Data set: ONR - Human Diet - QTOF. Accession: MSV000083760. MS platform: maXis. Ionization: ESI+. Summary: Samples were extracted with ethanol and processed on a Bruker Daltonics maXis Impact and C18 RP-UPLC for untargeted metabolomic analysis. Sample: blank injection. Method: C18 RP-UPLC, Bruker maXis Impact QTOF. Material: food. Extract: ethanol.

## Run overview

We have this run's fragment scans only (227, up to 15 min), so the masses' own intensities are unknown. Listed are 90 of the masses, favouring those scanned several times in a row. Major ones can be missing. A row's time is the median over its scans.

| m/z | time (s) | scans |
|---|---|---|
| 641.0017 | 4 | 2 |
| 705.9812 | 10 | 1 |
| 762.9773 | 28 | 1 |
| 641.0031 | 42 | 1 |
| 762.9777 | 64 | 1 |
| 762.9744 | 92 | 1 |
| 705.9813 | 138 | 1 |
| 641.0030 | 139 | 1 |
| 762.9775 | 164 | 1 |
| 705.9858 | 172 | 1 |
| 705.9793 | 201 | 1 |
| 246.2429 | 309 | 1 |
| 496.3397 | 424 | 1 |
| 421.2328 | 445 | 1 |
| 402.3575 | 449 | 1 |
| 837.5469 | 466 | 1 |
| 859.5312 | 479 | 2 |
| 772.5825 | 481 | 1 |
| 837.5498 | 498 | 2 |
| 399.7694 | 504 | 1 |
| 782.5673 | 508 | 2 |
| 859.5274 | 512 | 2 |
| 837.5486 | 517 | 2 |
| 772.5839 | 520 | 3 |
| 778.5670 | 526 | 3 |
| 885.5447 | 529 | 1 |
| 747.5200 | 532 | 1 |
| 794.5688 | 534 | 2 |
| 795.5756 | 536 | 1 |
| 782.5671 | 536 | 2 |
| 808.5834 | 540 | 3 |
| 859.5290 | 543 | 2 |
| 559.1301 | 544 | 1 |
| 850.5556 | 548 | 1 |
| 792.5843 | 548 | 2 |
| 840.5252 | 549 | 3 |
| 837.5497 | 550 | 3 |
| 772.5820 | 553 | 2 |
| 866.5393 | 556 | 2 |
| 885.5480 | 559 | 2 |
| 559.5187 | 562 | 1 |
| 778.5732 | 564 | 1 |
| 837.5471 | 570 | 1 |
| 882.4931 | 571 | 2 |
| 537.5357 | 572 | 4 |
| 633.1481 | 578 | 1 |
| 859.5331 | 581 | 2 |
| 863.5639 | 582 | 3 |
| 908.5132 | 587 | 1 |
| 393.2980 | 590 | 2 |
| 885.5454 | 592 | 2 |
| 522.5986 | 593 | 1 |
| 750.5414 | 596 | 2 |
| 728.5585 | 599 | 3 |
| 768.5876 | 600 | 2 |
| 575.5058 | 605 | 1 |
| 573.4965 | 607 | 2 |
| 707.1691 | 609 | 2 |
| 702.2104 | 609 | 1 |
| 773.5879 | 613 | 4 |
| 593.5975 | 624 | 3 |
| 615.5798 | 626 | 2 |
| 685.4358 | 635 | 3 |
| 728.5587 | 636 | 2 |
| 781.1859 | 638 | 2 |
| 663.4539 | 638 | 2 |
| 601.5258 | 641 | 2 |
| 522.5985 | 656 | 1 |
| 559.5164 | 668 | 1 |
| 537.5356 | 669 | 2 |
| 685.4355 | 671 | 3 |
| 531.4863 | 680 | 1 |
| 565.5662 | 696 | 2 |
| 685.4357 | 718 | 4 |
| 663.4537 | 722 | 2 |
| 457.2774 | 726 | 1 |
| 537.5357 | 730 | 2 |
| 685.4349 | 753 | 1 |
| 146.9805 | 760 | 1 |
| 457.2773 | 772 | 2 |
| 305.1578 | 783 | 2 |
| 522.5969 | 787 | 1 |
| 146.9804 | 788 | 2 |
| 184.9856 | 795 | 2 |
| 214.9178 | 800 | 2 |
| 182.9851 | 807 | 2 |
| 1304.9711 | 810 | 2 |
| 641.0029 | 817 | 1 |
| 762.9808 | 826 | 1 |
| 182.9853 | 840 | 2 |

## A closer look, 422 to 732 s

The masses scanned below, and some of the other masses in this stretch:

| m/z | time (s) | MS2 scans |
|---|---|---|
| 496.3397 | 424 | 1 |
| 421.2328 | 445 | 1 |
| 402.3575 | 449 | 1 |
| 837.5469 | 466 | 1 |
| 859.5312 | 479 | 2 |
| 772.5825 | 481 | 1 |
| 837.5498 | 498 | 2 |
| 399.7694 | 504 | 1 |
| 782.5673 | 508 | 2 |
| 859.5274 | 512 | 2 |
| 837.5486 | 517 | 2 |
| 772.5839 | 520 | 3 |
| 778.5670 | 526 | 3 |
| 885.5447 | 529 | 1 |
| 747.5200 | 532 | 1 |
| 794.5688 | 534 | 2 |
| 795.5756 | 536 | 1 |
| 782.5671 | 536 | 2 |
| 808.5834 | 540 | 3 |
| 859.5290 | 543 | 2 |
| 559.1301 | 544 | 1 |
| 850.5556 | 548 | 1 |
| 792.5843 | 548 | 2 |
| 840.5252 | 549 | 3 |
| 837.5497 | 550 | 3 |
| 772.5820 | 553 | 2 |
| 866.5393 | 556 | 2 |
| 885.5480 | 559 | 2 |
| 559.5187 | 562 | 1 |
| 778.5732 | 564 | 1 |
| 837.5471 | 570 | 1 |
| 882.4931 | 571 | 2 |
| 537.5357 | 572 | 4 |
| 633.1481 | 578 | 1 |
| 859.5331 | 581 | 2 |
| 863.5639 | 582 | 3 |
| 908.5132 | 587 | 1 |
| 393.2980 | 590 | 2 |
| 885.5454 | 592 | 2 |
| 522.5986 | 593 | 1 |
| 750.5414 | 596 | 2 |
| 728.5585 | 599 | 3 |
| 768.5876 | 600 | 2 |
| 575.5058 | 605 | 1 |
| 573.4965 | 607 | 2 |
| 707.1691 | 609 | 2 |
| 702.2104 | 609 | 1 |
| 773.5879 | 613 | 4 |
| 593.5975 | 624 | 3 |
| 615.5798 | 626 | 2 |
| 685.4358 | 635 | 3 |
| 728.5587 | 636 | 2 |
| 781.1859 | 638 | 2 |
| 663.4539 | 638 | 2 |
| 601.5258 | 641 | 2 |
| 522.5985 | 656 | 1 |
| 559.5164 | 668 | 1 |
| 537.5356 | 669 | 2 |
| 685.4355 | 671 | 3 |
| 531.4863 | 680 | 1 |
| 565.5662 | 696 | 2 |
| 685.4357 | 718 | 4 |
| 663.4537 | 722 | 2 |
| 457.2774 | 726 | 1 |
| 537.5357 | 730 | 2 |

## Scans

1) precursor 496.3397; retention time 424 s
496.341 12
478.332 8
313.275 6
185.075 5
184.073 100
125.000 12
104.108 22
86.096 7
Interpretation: lysophosphatidylcholine; LPC 16:0; C24H50NO7P; [M+H]+. The spectrum gives chain length, not branching or attachment site.
Annotated peaks:
86.096 = C5H12N+
125.000 = C2H6O4P+
184.073 = C5H15NO4P+
313.275 = C19H37O3+
496.341 = C24H51NO7P+ precursor

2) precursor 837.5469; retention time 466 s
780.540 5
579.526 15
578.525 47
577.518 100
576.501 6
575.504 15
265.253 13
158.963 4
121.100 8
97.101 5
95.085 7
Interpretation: C43H82O13P+; most likely C43H81O13P as [M+H]+. No structure assigned. Estimated probability 0.98. Class: Glycerophospholipids.
Annotated peaks:
95.085 = C7H11+
97.101 = C7H13+
121.100 = C9H13+
265.253 = C18H33O+
575.504 = C37H67O4+
577.518 = C37H69O4+

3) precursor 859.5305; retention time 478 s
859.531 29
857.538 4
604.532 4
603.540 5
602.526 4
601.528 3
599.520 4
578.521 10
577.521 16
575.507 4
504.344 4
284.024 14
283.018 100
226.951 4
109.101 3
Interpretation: C43H81NaO13P+; most likely C43H81O13P as [M+Na]+. No structure assigned. Estimated probability 0.95. Class: Glycerophospholipids.
Annotated peaks:
283.018 = C6H13NaO9P+
577.521 = C37H69O4+
859.531 = C43H81NaO13P+ precursor

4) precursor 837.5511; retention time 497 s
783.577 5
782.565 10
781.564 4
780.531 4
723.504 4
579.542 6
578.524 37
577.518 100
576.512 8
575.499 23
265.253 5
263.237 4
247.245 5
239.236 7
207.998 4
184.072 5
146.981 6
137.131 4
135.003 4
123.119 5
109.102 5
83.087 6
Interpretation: C43H82O13P+; most likely C43H81O13P as [M+H]+. No structure assigned. Estimated probability 0.94. Class: Glycerophospholipids.
Annotated peaks:
109.102 = C8H13+
239.236 = C16H31O+
265.253 = C18H33O+
577.518 = C37H69O4+
723.504 = C41H71O10+

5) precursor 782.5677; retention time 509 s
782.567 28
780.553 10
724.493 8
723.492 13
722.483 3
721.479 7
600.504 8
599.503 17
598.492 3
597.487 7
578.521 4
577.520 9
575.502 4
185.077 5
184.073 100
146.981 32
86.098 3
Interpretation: The ion is C42H82NNaO8P+. Estimated probability 0.97. Class: Glycerophospholipids.
Annotated peaks:
146.981 = C2H5NaO4P+
577.520 = C37H69O4+
723.492 = C39H73NaO8P+ (loss of C3H9N)
782.567 = C42H82NNaO8P+ precursor

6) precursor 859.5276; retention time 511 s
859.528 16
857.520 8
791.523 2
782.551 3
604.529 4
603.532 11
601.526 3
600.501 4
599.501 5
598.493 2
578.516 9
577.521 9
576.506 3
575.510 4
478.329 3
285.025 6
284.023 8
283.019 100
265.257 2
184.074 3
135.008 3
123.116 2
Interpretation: C43H81NaO13P+; most likely C43H81O13P as [M+Na]+. No structure assigned. Estimated probability 0.96. Class: Glycerophospholipids.
Annotated peaks:
283.019 = C6H13NaO9P+
577.521 = C37H69O4+
599.501 = C37H68NaO4+
859.528 = C43H81NaO13P+ precursor

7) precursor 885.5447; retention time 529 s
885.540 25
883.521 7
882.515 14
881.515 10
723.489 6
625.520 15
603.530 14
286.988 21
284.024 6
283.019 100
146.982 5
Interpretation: C45H83NaO13P+; most likely C45H83O13P as [M+Na]+. No structure assigned. Estimated probability 0.93. Class: Glycerophospholipids.
Annotated peaks:
146.982 = C2H5NaO4P+
283.019 = C6H13NaO9P+
603.530 = C37H72NaO4+
885.540 = C45H83NaO13P+ precursor

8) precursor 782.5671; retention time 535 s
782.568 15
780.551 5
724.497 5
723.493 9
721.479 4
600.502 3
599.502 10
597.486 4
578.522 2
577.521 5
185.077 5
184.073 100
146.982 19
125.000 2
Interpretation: The ion is C42H82NNaO8P+. Estimated probability 0.97. Class: Glycerophospholipids.
Annotated peaks:
146.982 = C2H5NaO4P+
577.521 = C37H69O4+
723.493 = C39H73NaO8P+ (loss of C3H9N)
782.568 = C42H82NNaO8P+ precursor

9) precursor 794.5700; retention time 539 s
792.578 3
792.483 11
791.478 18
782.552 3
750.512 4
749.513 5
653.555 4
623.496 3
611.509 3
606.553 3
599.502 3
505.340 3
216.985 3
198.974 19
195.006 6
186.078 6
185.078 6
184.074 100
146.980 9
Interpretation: C45H81NO8P+; most likely C45H80NO8P as [M+H]+. No structure assigned. Estimated probability 1.00. Class: Glycerophospholipids.
Annotated peaks:
184.074 = C5H15NO4P+
195.006 = C5H8O6P+
749.513 = C43H74O8P+ (loss of C2H7N)

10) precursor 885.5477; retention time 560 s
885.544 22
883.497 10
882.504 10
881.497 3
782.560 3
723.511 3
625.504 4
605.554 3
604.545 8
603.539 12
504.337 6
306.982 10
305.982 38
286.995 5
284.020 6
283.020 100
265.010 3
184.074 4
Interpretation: C45H83NaO13P+; most likely C45H83O13P as [M+Na]+. No structure assigned. Estimated probability 0.96. Class: Glycerophospholipids.
Annotated peaks:
283.020 = C6H13NaO9P+
306.982 = C7H9NaO10P+
885.544 = C45H83NaO13P+ precursor

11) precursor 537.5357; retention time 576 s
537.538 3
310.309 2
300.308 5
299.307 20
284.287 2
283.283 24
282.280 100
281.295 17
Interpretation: [M+H]+ of C34H68N2O2; a weak lead is N-[2-(hexadecanoylamino)ethyl]hexadecanamide, CCCCCCCCCCCCCCCC(=O)NCCNC(=O)CCCCCCCCCCCCCCC or something close to it. Estimated probability 0.68. Class: Fatty Acyls.
Annotated peaks:
281.295 = C18H37N2+
282.280 = C18H36NO+
299.307 = C18H39N2O+
537.538 = C34H69N2O2+ precursor

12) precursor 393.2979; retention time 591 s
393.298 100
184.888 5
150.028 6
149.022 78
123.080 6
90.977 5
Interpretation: Ion formula probably C22H42NaO4+.

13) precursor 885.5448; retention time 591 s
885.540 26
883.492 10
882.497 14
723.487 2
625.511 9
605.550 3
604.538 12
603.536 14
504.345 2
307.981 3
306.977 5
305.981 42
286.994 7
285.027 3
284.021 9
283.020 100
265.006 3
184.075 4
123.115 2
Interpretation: C45H83NaO13P+; most likely C45H83O13P as [M+Na]+. No structure assigned. Estimated probability 0.96. Class: Glycerophospholipids.
Annotated peaks:
283.020 = C6H13NaO9P+
603.536 = C39H71O4+
885.540 = C45H83NaO13P+ precursor

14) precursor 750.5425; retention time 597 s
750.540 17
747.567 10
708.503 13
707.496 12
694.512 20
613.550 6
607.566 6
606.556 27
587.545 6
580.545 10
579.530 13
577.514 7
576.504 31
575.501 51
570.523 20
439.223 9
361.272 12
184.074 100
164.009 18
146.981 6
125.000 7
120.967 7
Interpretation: The ion is C41H78NNaO7P+. Estimated probability 0.95. Class: Glycerophospholipids. This ion alone may not settle the call.
Annotated peaks:
146.981 = C2H5NaO4P+
164.009 = C2H8NNaO4P+
439.223 = C21H37NaO6P+
750.540 = C41H78NNaO7P+ precursor

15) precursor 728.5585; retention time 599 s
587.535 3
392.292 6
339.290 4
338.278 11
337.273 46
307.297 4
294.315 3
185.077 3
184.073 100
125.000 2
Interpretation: The ion is C41H79NO7P+. Estimated probability 1.00. Class: Glycerophospholipids.
Annotated peaks:
184.073 = C5H15NO4P+
337.273 = C21H37O3+
339.290 = C21H39O3+
392.292 = C20H43NO4P+

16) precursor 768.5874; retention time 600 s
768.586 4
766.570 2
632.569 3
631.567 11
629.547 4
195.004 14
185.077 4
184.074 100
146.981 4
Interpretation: A weak lead: PC O-36:4, C44H82NO7P, [M+H]+. This scan alone may not settle the call. Estimated probability 0.60.
Annotated peaks:
184.074 = C5H15NO4P+
631.567 = C41H75O4+
768.586 = C44H83NO7P+ precursor

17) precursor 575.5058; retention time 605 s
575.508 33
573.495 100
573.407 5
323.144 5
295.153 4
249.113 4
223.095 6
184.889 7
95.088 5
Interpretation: The ion is C37H67O4+. This scan alone may not settle the call. Some main peaks are unassigned, so the spectrum may be mixed.

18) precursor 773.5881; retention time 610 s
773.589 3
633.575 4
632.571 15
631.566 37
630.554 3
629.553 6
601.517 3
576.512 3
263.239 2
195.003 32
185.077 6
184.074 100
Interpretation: The ion is C43H83NO8P+. Estimated probability 0.95. Class: Glycerophospholipids. What was isolated is the M+1 isotope of that ion.

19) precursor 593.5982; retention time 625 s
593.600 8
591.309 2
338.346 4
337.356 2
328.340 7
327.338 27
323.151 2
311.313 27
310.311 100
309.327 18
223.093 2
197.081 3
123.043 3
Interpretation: Ion formula probably C38H77N2O2+. This spectrum alone may not be enough to confirm it. Estimated probability 0.69.
Possible structures for C38H76N2O2 [M+H]+ (probability):
41% CCCCCCCCCCCCCCCCCC(=O)NCCNC(=O)CCCCCCCCCCCCCCCCC
59% other
Annotated peaks:
309.327 = C20H41N2+
310.311 = C20H40NO+
327.338 = C20H43N2O+
593.600 = C38H77N2O2+ precursor

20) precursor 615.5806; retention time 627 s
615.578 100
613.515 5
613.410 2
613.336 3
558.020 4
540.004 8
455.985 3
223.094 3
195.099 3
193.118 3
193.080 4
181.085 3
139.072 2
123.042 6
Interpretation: The ion is C38H76N2NaO2+. This ion alone may not settle the call.

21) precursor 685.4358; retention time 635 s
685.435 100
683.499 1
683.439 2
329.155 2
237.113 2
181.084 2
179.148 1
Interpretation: The ion is C42H63NaO4P+. This ion alone may not settle the call.

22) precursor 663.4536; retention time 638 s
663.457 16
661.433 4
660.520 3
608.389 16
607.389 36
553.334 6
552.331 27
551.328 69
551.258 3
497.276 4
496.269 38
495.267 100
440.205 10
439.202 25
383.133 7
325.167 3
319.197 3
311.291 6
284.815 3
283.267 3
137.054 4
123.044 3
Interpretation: Tris(2,4-di-tert-butylphenyl)phosphate, C42H63O4P, [M+H]+, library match (level 2). SMILES CC(C)(C)c1ccc(OP(=O)(Oc2ccc(C(C)(C)C)cc2C(C)(C)C)Oc2ccc(C(C)(C)C)cc2C(C)(C)C)c(C(C)(C)C)c1. Class: Organic phosphoric acids and derivatives.
Annotated peaks:
439.202 = C26H32O4P+
495.267 = C30H40O4P+
551.328 = C34H48O4P+
607.389 = C38H56O4P+ (loss of C4H8)
663.457 = C42H64O4P+ precursor

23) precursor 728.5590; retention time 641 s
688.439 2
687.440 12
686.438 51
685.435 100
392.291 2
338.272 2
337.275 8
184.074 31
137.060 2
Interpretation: Ion formula probably C41H79NO7P+. Some main peaks are unassigned, so the spectrum may be mixed.

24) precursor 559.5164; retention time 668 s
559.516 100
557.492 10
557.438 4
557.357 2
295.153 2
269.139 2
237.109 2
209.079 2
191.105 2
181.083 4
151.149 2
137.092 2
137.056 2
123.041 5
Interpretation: Ion formula probably C34H68N2NaO2+. This ion alone may not settle the call.

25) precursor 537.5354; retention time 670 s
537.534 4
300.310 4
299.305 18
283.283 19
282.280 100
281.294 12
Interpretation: [M+H]+ of C34H68N2O2; a weak lead is N-[2-(hexadecanoylamino)ethyl]hexadecanamide, CCCCCCCCCCCCCCCC(=O)NCCNC(=O)CCCCCCCCCCCCCCC or something close to it. Estimated probability 0.68. Class: Fatty Acyls.
Annotated peaks:
281.294 = C18H37N2+
282.280 = C18H36NO+
299.305 = C18H39N2O+
537.534 = C34H69N2O2+ precursor

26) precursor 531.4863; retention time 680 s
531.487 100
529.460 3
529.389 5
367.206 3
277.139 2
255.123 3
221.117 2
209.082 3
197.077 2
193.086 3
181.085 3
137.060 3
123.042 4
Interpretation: The ion is C32H64N2NaO2+. This ion alone may not settle the call.

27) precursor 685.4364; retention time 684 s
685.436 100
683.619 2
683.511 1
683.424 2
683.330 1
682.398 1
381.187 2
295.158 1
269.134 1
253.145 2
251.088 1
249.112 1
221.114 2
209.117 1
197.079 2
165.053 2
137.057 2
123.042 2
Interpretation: Ion formula probably C42H63NaO4P+. This ion alone may not settle the call.

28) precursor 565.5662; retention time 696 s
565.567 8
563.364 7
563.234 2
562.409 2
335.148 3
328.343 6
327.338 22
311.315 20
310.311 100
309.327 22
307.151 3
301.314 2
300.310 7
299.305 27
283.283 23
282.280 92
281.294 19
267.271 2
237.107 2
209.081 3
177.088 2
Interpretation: [M+H]+ of C36H72N2O2; a weak lead is N-[2-(hexadecanoylamino)ethyl]octadecanamide, CCCCCCCCCCCCCCCCCC(=O)NCCNC(=O)CCCCCCCCCCCCCCC or something close to it. Estimated probability 0.52. Class: Fatty Acyls.
Possible structures for C36H72N2O2 [M+H]+ (probability):
49% N-[2-(hexadecanoylamino)ethyl]octadecanamide, CCCCCCCCCCCCCCCCCC(=O)NCCNC(=O)CCCCCCCCCCCCCCC
51% other
Annotated peaks:
281.294 = C18H37N2+
282.280 = C18H36NO+
299.305 = C18H39N2O+
309.327 = C20H41N2+
310.311 = C20H40NO+
327.338 = C20H43N2O+
565.567 = C36H73N2O2+ precursor

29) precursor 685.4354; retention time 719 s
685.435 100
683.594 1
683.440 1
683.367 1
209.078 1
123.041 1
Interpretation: The ion is C42H63NaO4P+. This ion alone may not settle the call.

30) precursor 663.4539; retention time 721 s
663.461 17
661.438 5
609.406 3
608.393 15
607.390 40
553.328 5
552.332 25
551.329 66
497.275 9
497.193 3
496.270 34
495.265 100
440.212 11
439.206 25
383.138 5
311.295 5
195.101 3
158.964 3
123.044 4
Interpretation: Level 2: Tris(2,4-di-tert-butylphenyl)phosphate | C42H63O4P | [M+H]+ | CC(C)(C)c1ccc(OP(=O)(Oc2ccc(C(C)(C)C)cc2C(C)(C)C)Oc2ccc(C(C)(C)C)cc2C(C)(C)C)c(C(C)(C)C)c1. Compound class: Organic acids and derivatives / Organic phosphoric acids and derivatives.
Annotated peaks:
495.265 = C30H40O4P+
551.329 = C34H48O4P+
607.390 = C38H56O4P+ (loss of C4H8)
663.461 = C42H64O4P+ precursor

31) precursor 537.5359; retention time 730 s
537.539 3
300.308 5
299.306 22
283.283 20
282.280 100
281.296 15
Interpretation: [M+H]+ of C34H68N2O2; a weak lead is N-[2-(hexadecanoylamino)ethyl]hexadecanamide, CCCCCCCCCCCCCCCC(=O)NCCNC(=O)CCCCCCCCCCCCCCC or something close to it. Estimated probability 0.68. Class: Fatty Acyls.
Annotated peaks:
281.296 = C18H37N2+
282.280 = C18H36NO+
299.306 = C18H39N2O+
537.539 = C34H69N2O2+ precursor

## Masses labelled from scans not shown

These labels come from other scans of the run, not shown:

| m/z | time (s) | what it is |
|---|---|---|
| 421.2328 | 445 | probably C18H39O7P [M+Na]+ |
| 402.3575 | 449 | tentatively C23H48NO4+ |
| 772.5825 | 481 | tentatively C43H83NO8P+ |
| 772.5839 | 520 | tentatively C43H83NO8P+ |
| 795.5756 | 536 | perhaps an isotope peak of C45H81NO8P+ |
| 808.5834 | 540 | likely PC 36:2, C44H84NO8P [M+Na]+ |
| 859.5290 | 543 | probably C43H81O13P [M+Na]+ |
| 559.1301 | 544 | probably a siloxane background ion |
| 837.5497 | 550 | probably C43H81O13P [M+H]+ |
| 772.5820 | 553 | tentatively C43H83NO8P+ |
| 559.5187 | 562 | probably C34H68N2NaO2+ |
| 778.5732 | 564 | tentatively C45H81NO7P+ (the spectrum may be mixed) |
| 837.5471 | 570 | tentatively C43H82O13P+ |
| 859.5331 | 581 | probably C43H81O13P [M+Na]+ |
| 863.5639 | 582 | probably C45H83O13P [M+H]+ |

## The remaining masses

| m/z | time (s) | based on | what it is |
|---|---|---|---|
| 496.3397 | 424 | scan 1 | LPC 16:0, C24H50NO7P [M+H]+ |
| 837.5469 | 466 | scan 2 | probably C43H81O13P [M+H]+ |
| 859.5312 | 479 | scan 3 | probably C43H81O13P [M+Na]+ |
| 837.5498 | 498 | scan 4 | probably C43H81O13P [M+H]+ |
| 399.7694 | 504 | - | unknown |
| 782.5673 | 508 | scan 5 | C42H82NNaO8P+ |
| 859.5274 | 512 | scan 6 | probably C43H81O13P [M+Na]+ |
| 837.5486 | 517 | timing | probably [M+H]+ of the molecule that gives 859.5274 (C43H81O13P) |
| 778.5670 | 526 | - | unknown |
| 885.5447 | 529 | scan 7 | probably C45H83O13P [M+Na]+ |
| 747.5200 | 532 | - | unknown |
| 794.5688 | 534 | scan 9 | probably C45H80NO8P [M+H]+ |
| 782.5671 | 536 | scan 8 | C42H82NNaO8P+ |
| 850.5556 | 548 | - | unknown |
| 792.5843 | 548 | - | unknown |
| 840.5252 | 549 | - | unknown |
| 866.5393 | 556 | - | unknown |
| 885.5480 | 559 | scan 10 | probably C45H83O13P [M+Na]+ |
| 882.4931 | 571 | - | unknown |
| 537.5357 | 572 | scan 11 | tentatively N-[2-(hexadecanoylamino)ethyl]hexadecanamide or an isomer, C34H68N2O2 [M+H]+, usually a lab contaminant |
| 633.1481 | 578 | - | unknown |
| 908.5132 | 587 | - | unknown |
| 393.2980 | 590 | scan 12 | tentatively C22H42NaO4+ |
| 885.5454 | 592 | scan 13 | probably C45H83O13P [M+Na]+ |
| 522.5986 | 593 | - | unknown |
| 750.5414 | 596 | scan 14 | probably C41H78NNaO7P+ |
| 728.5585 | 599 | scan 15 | C41H79NO7P+ |
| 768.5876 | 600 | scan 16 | tentatively PC O-36:4, C44H82NO7P [M+H]+ |
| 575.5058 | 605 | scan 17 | probably C37H67O4+ (the spectrum may be mixed) |
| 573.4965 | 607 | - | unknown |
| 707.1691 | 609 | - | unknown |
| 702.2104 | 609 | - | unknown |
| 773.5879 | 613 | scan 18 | perhaps an isotope peak of C43H83NO8P+ |
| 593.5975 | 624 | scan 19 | tentatively C38H77N2O2+ |
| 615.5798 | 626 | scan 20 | probably C38H76N2NaO2+ |
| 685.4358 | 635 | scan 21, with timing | probably [M+Na]+ of the molecule that gives 663.4539 (putatively Tris(2,4-di-tert-butylphenyl)phosphate), usually a lab contaminant |
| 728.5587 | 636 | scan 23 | tentatively C41H79NO7P+ (the spectrum may be mixed) |
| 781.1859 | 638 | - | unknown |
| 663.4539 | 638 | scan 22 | putatively Tris(2,4-di-tert-butylphenyl)phosphate, C42H63O4P [M+H]+, usually a lab contaminant |
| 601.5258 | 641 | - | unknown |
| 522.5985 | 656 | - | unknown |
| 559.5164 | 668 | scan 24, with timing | probably [M+Na]+ of the molecule that gives 537.5356 (tentatively N-[2-(hexadecanoylamino)ethyl]hexadecanamide or an isomer), usually a lab contaminant |
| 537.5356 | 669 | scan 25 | tentatively N-[2-(hexadecanoylamino)ethyl]hexadecanamide or an isomer, C34H68N2O2 [M+H]+, usually a lab contaminant |
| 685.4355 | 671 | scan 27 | tentatively C42H63NaO4P+ |
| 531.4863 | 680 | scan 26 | probably C32H64N2NaO2+ |
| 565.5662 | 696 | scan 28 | tentatively N-[2-(hexadecanoylamino)ethyl]octadecanamide or an isomer, C36H72N2O2 [M+H]+, usually a lab contaminant |
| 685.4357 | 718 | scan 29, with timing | probably [M+Na]+ of the molecule that gives 663.4537 (putatively Tris(2,4-di-tert-butylphenyl)phosphate), usually a lab contaminant |
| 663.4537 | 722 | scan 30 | putatively Tris(2,4-di-tert-butylphenyl)phosphate, C42H63O4P [M+H]+, usually a lab contaminant |
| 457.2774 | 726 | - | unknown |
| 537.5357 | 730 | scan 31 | tentatively N-[2-(hexadecanoylamino)ethyl]hexadecanamide or an isomer, C34H68N2O2 [M+H]+, usually a lab contaminant |

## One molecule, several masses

- At 512 s, 2 masses probably come from one molecule, C43H81O13P: 859.5274 [M+Na]+ and 837.5486 [M+H]+.
- At 638 s, 2 masses probably come from one molecule, putatively Tris(2,4-di-tert-butylphenyl)phosphate (C42H63O4P), usually a lab contaminant: 663.4539 [M+H]+ and 685.4358 [M+Na]+.
- At 669 s, 2 masses probably come from one molecule, tentatively N-[2-(hexadecanoylamino)ethyl]hexadecanamide or an isomer (C34H68N2O2), usually a lab contaminant: 537.5356 [M+H]+ and 559.5164 [M+Na]+.
- At 722 s, 2 masses probably come from one molecule, putatively Tris(2,4-di-tert-butylphenyl)phosphate (C42H63O4P), usually a lab contaminant: 663.4537 [M+H]+ and 685.4357 [M+Na]+.